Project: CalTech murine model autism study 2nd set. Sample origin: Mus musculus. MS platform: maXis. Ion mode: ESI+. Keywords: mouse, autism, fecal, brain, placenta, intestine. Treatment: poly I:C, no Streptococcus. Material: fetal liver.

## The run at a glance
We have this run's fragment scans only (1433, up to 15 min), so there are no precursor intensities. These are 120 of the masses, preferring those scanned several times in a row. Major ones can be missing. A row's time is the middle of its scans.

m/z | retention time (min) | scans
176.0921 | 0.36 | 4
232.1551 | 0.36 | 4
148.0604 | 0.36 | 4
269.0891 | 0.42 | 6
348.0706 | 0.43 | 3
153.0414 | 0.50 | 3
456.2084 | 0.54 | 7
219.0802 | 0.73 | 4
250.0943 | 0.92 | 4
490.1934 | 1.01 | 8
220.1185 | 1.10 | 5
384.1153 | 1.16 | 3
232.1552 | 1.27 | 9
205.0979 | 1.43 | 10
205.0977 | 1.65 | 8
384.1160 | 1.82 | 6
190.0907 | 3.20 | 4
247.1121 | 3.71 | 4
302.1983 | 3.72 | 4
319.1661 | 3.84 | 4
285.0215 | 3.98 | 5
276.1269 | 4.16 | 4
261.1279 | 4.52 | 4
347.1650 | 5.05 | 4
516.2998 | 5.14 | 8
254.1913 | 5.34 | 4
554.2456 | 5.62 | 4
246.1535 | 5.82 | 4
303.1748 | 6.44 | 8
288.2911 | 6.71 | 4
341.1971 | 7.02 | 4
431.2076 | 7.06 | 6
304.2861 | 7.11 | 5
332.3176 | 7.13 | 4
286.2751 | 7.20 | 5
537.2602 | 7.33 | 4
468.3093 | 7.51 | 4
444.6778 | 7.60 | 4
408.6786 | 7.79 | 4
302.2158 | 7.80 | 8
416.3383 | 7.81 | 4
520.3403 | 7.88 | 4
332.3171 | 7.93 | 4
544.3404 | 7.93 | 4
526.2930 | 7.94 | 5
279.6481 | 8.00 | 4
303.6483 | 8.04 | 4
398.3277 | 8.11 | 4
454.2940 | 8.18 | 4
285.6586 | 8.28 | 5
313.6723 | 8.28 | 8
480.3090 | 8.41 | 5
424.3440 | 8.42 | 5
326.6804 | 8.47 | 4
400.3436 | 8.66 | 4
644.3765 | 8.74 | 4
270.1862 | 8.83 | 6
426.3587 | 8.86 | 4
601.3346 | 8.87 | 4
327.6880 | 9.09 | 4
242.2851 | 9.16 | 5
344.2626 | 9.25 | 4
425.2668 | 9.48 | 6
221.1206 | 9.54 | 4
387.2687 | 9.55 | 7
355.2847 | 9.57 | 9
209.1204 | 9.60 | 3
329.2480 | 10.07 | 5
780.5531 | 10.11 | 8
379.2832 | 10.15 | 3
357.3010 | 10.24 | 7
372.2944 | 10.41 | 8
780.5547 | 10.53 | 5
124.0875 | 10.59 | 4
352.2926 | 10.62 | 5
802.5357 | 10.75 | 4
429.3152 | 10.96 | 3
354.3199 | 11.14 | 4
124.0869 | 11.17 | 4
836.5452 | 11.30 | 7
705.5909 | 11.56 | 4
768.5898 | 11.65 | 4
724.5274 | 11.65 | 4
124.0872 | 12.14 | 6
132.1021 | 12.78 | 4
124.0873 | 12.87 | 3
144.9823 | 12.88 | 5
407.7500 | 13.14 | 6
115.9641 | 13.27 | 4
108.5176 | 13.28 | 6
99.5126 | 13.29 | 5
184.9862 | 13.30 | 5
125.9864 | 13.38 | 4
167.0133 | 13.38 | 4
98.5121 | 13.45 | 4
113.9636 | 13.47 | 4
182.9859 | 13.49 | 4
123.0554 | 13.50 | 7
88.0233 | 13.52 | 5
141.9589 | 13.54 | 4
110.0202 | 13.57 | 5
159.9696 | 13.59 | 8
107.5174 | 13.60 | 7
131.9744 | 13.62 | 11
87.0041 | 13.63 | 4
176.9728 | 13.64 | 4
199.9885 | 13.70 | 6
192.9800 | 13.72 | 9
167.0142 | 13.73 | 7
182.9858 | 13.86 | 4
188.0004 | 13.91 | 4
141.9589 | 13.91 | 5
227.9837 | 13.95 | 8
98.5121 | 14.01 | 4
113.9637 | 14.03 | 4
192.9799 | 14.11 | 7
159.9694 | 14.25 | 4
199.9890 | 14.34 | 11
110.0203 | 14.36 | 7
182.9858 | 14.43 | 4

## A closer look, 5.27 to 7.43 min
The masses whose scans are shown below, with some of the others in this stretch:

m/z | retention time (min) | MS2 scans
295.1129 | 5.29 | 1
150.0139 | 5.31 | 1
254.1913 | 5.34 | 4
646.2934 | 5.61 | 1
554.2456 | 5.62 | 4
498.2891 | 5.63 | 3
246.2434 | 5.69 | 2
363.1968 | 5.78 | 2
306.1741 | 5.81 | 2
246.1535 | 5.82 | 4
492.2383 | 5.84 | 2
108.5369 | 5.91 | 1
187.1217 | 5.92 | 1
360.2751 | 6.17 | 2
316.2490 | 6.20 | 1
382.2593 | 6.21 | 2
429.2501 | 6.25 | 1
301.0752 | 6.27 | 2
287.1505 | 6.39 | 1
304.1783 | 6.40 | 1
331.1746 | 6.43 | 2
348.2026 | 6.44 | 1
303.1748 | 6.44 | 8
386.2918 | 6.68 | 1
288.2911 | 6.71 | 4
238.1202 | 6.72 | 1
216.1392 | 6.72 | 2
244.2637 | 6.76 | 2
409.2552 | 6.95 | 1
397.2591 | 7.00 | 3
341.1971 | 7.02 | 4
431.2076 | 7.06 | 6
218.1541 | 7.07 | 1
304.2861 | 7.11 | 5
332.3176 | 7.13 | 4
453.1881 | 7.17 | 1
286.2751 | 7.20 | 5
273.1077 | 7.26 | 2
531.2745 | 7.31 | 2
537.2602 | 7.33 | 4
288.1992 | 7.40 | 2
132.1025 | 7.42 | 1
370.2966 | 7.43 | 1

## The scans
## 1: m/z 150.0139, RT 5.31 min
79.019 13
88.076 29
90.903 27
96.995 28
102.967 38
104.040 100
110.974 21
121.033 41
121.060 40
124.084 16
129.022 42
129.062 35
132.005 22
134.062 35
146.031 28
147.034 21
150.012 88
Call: Fragments with one fitting formula: 79.019 C5H3O+. No formula scored well. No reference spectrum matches.

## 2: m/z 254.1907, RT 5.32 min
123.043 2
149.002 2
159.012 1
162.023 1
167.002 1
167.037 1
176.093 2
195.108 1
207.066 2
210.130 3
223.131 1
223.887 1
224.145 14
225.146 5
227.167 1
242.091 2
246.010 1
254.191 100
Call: Tentative composition C18H24N+.

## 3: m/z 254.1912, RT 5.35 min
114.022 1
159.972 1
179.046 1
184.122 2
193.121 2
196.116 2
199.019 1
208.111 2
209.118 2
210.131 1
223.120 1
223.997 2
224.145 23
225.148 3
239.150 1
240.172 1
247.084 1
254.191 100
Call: Tentative composition C18H24N+. This scan alone may not settle the call.

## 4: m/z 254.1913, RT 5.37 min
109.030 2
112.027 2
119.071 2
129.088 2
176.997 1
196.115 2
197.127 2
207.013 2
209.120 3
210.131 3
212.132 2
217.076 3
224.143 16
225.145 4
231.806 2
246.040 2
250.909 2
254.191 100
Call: Tentative composition C18H24N+.

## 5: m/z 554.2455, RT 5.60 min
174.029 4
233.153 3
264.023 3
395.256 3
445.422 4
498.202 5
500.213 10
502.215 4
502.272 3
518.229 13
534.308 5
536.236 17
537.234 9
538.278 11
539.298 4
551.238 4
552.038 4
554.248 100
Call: Losses from the precursor: H2O to 536.236, 3 H2O to 500.213. No formula scored well. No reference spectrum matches.

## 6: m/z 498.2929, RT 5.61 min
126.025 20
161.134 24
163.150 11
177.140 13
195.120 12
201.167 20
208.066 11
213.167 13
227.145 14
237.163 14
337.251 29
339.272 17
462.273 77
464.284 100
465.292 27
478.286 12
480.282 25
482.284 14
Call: Tentative composition C26H44NO6S+. This scan alone may not settle the call.

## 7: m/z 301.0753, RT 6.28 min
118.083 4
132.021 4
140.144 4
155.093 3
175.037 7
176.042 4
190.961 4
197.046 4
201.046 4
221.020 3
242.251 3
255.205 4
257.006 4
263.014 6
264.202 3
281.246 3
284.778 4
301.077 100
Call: Tentative composition C18H15NaOP+. Another ion of the same compound would help confirm this.

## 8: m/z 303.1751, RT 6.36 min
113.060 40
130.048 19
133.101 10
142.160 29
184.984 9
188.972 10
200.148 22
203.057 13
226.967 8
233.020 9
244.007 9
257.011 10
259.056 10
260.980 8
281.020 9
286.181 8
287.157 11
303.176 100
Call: Fragments with one fitting formula: 133.101 C10H13+, 113.060 C6H9O2+. No formula scored well. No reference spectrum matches.

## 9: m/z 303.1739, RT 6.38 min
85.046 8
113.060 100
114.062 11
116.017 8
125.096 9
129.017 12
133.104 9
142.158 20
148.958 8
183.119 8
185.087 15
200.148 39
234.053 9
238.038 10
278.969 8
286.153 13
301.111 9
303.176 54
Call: Fragments with one fitting formula: 142.158 C9H20N+, 113.060 C6H9O2+. No formula scored well. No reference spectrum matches.

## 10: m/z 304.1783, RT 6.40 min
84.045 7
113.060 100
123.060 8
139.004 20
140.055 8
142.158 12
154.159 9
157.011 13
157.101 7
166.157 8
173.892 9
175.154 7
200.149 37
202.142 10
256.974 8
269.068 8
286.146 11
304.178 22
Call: Fragments with one fitting formula: 157.101 C12H13+, 154.159 C10H20N+, 113.060 C6H9O2+, 84.045 C4H6NO+. No formula scored well. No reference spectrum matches.

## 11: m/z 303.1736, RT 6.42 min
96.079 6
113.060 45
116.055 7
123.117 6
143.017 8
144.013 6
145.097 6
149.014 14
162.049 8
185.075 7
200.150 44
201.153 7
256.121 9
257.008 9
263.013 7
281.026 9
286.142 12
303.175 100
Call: Fragments with one fitting formula: 123.117 C9H15+, 113.060 C6H9O2+. No formula scored well. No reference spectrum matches.

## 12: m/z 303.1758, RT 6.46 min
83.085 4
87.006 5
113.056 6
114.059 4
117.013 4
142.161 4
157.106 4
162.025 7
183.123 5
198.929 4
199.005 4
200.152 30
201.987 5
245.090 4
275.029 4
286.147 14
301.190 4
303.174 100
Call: Losses from the precursor: NH3 to 286.147. Fragments with one fitting formula: 83.085 C6H11+. Candidate ion formulas, none certain: C14H27N2O3S+ 0.17. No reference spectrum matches.

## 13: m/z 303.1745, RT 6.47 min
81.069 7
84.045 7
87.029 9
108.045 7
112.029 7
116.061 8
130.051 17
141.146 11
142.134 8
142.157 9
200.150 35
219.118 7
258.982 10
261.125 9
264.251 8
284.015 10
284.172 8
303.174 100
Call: Fragments with one fitting formula: 84.045 C4H6NO+, 81.069 C6H9+. No formula scored well. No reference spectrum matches.

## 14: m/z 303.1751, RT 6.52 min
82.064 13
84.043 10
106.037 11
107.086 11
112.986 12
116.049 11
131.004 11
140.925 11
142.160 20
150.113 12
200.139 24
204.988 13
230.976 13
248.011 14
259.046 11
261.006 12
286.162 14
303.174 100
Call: Fragments with one fitting formula: 150.113 C6H16NO3+, 107.086 C8H11+. No formula scored well. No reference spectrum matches.

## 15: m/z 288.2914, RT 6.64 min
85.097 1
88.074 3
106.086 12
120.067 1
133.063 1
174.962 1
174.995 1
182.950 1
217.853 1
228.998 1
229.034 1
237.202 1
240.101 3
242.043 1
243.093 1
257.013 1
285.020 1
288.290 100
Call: Tentative composition C17H38NO2+. This scan alone may not settle the call.
Annotated peaks: 106.086 = C4H12NO2+; 288.290 = C17H38NO2+ (precursor)

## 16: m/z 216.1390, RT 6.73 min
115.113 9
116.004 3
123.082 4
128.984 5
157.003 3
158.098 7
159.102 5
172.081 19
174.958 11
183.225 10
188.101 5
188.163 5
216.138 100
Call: Tentative composition C14H18NO+.

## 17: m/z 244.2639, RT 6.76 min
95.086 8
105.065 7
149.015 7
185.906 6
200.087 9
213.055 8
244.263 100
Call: Tentative composition C15H34NO+.

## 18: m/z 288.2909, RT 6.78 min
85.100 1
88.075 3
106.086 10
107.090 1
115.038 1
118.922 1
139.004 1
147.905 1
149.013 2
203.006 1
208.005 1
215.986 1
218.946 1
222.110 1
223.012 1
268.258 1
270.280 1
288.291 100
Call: Likely formula C17H37NO2 ([M+H]+, ion C17H38NO2+).
Annotated peaks: 85.100 = C6H13+; 88.075 = C4H10NO+; 106.086 = C4H12NO2+; 270.280 = C17H36NO+ (loss of H2O); 288.291 = C17H38NO2+ (precursor)
Chance of each structure for C17H34O2 [M+NH4]+: FA 17:0, CCCCCCCCCCCCCCCCC(=O)O, p=0.10; Methyl hexadecanoate, CCCCCCCCCCCCCCCC(=O)OC, p=0.09; none of these, p=0.81

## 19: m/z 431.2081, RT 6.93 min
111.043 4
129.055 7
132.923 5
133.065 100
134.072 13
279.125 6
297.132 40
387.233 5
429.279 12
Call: Tentative composition C24H31O7+.
Annotated peaks: 111.043 = C6H7O2+; 129.055 = C6H9O3+; 133.065 = C9H9O+; 134.072 = C9H10O+•; 297.132 = C15H21O6+

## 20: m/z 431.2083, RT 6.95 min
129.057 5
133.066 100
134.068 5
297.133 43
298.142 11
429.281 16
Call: Likely formula C24H30O7 ([M+H]+, ion C24H31O7+). This scan alone may not settle the call.
Annotated peaks: 133.066 = C9H9O+; 297.133 = C15H21O6+; 298.142 = C15H22O6+•

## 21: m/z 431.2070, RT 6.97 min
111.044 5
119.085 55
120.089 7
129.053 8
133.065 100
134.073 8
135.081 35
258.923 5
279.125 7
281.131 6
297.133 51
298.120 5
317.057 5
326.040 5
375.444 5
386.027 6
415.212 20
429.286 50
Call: Likely formula C24H30O7 ([M+H]+, ion C24H31O7+).
Annotated peaks: 111.044 = C6H7O2+; 119.085 = C9H11+; 133.065 = C9H9O+; 135.081 = C9H11O+; 281.131 = C22H17+; 297.133 = C15H21O6+
Chance of each structure for C24H30O7 [M+H]+: Cc1ccc(C2OCC3OC(c4ccc(C)c(CO)c4)OC(C(O)CO)C3O2)cc1C (in silico), p=0.06; Cc1ccc(C2OCC3OC(c4ccc(CO)c(C)c4)OC(C(O)CO)C3O2)cc1C (in silico), p=0.05; none of these, p=0.89

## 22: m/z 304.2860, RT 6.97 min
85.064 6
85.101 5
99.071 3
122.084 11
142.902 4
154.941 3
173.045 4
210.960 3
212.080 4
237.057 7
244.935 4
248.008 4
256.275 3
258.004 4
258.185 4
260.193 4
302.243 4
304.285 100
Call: Tentative composition C17H38NO3+. This scan alone may not settle the call.

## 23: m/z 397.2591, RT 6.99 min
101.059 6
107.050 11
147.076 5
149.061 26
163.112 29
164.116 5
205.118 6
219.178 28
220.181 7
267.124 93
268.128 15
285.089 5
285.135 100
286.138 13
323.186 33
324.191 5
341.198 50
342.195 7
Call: Tentatively CC(C)(C)c1cc(CCC(=O)OCC(CO)(CO)CO)cc(C(C)(C)C)c1O or a related isomer (C22H36O6, [M+H]+). Likely class: Fatty Acyls.
Annotated peaks: 101.059 = C5H9O2+; 107.050 = C7H7O+; 149.061 = C9H9O2+; 163.112 = C11H15O+; 267.124 = C14H19O5+; 285.135 = C14H21O6+; 323.186 = C18H27O5+ (loss of C4H10O)
Chance of each structure for C22H36O6 [M+H]+: CC(C)(C)c1cc(CCC(=O)OCC(CO)(CO)CO)cc(C(C)(C)C)c1O, p=0.45; none of these, p=0.55

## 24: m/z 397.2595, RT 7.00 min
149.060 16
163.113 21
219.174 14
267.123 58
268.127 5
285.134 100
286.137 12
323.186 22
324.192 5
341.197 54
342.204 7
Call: Tentatively CC(C)(C)c1cc(CCC(=O)OCC(CO)(CO)CO)cc(C(C)(C)C)c1O or a related isomer (C22H36O6, [M+H]+). Likely class: Fatty Acyls.
Annotated peaks: 149.060 = C9H9O2+; 219.174 = C15H23O+; 267.123 = C14H19O5+; 285.134 = C14H21O6+; 323.186 = C18H27O5+ (loss of C4H10O); 341.197 = C18H29O6+ (loss of C4H8)
Chance of each structure for C22H36O6 [M+H]+: CC(C)(C)c1cc(CCC(=O)OCC(CO)(CO)CO)cc(C(C)(C)C)c1O, p=0.45; none of these, p=0.55

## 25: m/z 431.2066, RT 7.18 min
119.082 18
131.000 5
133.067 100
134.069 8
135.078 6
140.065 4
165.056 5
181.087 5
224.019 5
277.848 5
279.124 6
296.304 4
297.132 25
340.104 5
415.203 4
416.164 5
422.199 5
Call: The ion is C24H31O7+. This scan alone may not settle the call. Some main peaks are unassigned, so the spectrum may be mixed.

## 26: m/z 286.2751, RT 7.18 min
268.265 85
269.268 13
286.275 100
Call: The ion is C17H36NO2+. This scan alone may not settle the call.

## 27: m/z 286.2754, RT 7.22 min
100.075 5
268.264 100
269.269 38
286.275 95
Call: The ion is C17H36NO2+. This scan alone may not settle the call.
Annotated peaks: 100.075 = C5H10NO+; 268.264 = C17H34NO+ (loss of H2O); 286.275 = C17H36NO2+ (precursor)

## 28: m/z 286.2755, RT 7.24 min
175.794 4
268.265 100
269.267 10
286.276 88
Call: Losses from the precursor: H2O to 268.265. Candidate ion formulas, none certain: C17H36NO2+ 0.85. If right, neutral C17H35NO2, [M+H]+. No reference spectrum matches.

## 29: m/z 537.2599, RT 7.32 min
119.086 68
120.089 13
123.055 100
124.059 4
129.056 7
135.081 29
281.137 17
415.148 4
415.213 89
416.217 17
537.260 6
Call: Fragments with one fitting formula: 135.081 C9H11O+, 119.086 C9H11+. No formula scored well. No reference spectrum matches.

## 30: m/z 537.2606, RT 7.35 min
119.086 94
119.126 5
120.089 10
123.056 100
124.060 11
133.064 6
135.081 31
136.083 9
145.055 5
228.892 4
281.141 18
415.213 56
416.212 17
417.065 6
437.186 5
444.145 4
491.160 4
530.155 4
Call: Fragments with one fitting formula: 135.081 C9H11O+, 119.086 C9H11+. No formula scored well. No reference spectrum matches.

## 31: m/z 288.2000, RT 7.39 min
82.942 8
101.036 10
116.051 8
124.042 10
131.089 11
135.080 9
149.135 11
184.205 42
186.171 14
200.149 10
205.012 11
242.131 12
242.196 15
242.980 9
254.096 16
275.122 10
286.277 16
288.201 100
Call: Tentative composition C15H30NO2S+.

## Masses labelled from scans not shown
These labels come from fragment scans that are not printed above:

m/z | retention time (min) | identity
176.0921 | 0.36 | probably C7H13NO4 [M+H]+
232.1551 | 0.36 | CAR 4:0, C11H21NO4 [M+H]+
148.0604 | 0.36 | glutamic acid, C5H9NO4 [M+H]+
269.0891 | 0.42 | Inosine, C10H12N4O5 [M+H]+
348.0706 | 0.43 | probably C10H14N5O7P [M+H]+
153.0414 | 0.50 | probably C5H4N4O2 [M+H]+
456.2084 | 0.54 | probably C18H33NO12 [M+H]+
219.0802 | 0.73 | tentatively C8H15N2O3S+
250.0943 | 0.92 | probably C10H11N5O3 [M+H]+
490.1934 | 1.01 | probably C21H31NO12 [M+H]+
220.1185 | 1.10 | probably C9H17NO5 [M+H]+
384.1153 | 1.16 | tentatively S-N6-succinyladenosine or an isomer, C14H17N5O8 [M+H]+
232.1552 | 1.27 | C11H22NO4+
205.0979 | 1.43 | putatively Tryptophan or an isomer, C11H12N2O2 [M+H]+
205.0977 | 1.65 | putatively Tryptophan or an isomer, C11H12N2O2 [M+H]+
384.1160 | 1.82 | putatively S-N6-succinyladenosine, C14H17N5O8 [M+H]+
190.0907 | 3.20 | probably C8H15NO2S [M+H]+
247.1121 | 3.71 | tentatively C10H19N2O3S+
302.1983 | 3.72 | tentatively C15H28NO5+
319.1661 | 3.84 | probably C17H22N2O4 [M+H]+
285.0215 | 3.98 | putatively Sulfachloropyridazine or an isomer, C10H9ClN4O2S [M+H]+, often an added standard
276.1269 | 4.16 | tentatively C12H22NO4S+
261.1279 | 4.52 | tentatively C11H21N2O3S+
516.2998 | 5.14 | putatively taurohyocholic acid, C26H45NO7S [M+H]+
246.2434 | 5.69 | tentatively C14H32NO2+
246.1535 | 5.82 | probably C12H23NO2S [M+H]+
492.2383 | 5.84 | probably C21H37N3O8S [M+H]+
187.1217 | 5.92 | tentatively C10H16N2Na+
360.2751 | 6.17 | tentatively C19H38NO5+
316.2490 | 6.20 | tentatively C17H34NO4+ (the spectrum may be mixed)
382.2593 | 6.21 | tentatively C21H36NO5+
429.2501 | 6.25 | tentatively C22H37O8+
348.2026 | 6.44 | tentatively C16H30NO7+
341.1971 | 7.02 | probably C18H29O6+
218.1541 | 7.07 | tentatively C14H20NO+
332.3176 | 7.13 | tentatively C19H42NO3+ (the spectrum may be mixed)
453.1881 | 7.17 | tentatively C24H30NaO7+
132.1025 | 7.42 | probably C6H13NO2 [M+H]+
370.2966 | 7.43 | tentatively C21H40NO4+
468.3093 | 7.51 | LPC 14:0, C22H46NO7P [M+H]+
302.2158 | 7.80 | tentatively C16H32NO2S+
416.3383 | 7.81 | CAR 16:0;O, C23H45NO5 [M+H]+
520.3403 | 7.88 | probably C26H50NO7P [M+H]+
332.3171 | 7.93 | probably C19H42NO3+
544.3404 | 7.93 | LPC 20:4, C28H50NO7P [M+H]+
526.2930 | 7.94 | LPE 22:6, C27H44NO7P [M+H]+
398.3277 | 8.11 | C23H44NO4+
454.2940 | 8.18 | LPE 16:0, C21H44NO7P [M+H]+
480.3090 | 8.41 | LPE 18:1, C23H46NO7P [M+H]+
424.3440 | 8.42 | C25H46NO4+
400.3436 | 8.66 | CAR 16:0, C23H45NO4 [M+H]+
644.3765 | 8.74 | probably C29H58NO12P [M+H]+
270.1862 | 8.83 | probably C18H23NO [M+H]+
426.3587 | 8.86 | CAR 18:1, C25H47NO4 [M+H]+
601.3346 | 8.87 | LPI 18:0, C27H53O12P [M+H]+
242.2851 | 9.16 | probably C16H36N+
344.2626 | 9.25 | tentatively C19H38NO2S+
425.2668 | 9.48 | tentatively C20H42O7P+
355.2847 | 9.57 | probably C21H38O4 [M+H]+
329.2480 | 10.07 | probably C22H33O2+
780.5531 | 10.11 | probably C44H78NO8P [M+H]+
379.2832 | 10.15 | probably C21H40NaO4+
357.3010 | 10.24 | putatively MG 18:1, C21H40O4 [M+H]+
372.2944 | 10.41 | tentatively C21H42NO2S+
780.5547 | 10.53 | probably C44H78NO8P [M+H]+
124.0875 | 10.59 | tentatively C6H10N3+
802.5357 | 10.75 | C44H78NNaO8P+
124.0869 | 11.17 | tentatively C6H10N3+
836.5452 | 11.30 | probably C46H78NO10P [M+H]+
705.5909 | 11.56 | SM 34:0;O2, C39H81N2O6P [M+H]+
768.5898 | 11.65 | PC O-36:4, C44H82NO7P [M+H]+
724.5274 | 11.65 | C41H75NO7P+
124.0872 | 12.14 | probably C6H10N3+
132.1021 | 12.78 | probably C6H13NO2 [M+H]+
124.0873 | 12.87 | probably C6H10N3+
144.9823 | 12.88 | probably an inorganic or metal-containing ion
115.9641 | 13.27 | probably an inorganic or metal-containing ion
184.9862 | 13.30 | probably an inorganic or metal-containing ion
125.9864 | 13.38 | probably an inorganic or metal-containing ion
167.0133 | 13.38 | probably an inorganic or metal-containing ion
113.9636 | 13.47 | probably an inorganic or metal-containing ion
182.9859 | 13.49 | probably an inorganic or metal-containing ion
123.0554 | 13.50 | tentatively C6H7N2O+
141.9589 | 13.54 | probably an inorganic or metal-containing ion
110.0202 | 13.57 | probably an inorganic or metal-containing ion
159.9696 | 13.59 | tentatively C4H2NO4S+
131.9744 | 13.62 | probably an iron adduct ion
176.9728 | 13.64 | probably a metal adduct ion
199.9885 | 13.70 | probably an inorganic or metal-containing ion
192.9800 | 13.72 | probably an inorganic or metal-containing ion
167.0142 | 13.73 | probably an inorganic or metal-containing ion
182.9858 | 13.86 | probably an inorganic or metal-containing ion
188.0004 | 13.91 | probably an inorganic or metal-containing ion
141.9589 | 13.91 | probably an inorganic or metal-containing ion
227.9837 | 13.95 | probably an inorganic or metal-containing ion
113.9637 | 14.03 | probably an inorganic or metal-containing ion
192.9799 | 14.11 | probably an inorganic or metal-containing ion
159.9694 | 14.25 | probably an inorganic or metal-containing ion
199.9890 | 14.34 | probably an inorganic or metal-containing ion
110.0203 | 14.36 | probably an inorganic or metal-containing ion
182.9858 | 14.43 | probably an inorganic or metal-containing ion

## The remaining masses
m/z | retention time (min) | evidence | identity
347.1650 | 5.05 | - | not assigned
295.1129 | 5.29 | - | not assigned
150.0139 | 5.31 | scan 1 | not assigned
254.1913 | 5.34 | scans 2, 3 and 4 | tentatively C18H24N+
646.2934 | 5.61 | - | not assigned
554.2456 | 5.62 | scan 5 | not assigned
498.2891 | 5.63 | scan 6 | tentatively C26H44NO6S+
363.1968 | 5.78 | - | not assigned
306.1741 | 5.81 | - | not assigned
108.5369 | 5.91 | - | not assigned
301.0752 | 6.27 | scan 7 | tentatively C18H15NaOP+
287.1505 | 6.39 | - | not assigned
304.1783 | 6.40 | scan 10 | not assigned
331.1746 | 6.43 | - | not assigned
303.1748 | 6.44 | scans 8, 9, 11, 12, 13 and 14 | not assigned
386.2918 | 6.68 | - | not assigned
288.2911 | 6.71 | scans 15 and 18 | probably C17H37NO2 [M+H]+
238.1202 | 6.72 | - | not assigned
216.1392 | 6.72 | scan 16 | tentatively C14H18NO+
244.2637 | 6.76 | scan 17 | tentatively C15H34NO+
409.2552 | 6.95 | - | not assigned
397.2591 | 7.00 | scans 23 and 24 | tentatively CC(C)(C)c1cc(CCC(=O)OCC(CO)(CO)CO)cc(C(C)(C)C)c1O or an isomer, C22H36O6 [M+H]+, usually a lab contaminant
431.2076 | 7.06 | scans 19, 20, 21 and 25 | probably C24H30O7 [M+H]+
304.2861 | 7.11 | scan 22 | tentatively C17H38NO3+
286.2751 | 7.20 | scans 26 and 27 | probably C17H36NO2+
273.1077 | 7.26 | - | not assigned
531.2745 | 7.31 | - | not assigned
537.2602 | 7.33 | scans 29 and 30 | not assigned
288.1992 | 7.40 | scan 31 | tentatively C15H30NO2S+
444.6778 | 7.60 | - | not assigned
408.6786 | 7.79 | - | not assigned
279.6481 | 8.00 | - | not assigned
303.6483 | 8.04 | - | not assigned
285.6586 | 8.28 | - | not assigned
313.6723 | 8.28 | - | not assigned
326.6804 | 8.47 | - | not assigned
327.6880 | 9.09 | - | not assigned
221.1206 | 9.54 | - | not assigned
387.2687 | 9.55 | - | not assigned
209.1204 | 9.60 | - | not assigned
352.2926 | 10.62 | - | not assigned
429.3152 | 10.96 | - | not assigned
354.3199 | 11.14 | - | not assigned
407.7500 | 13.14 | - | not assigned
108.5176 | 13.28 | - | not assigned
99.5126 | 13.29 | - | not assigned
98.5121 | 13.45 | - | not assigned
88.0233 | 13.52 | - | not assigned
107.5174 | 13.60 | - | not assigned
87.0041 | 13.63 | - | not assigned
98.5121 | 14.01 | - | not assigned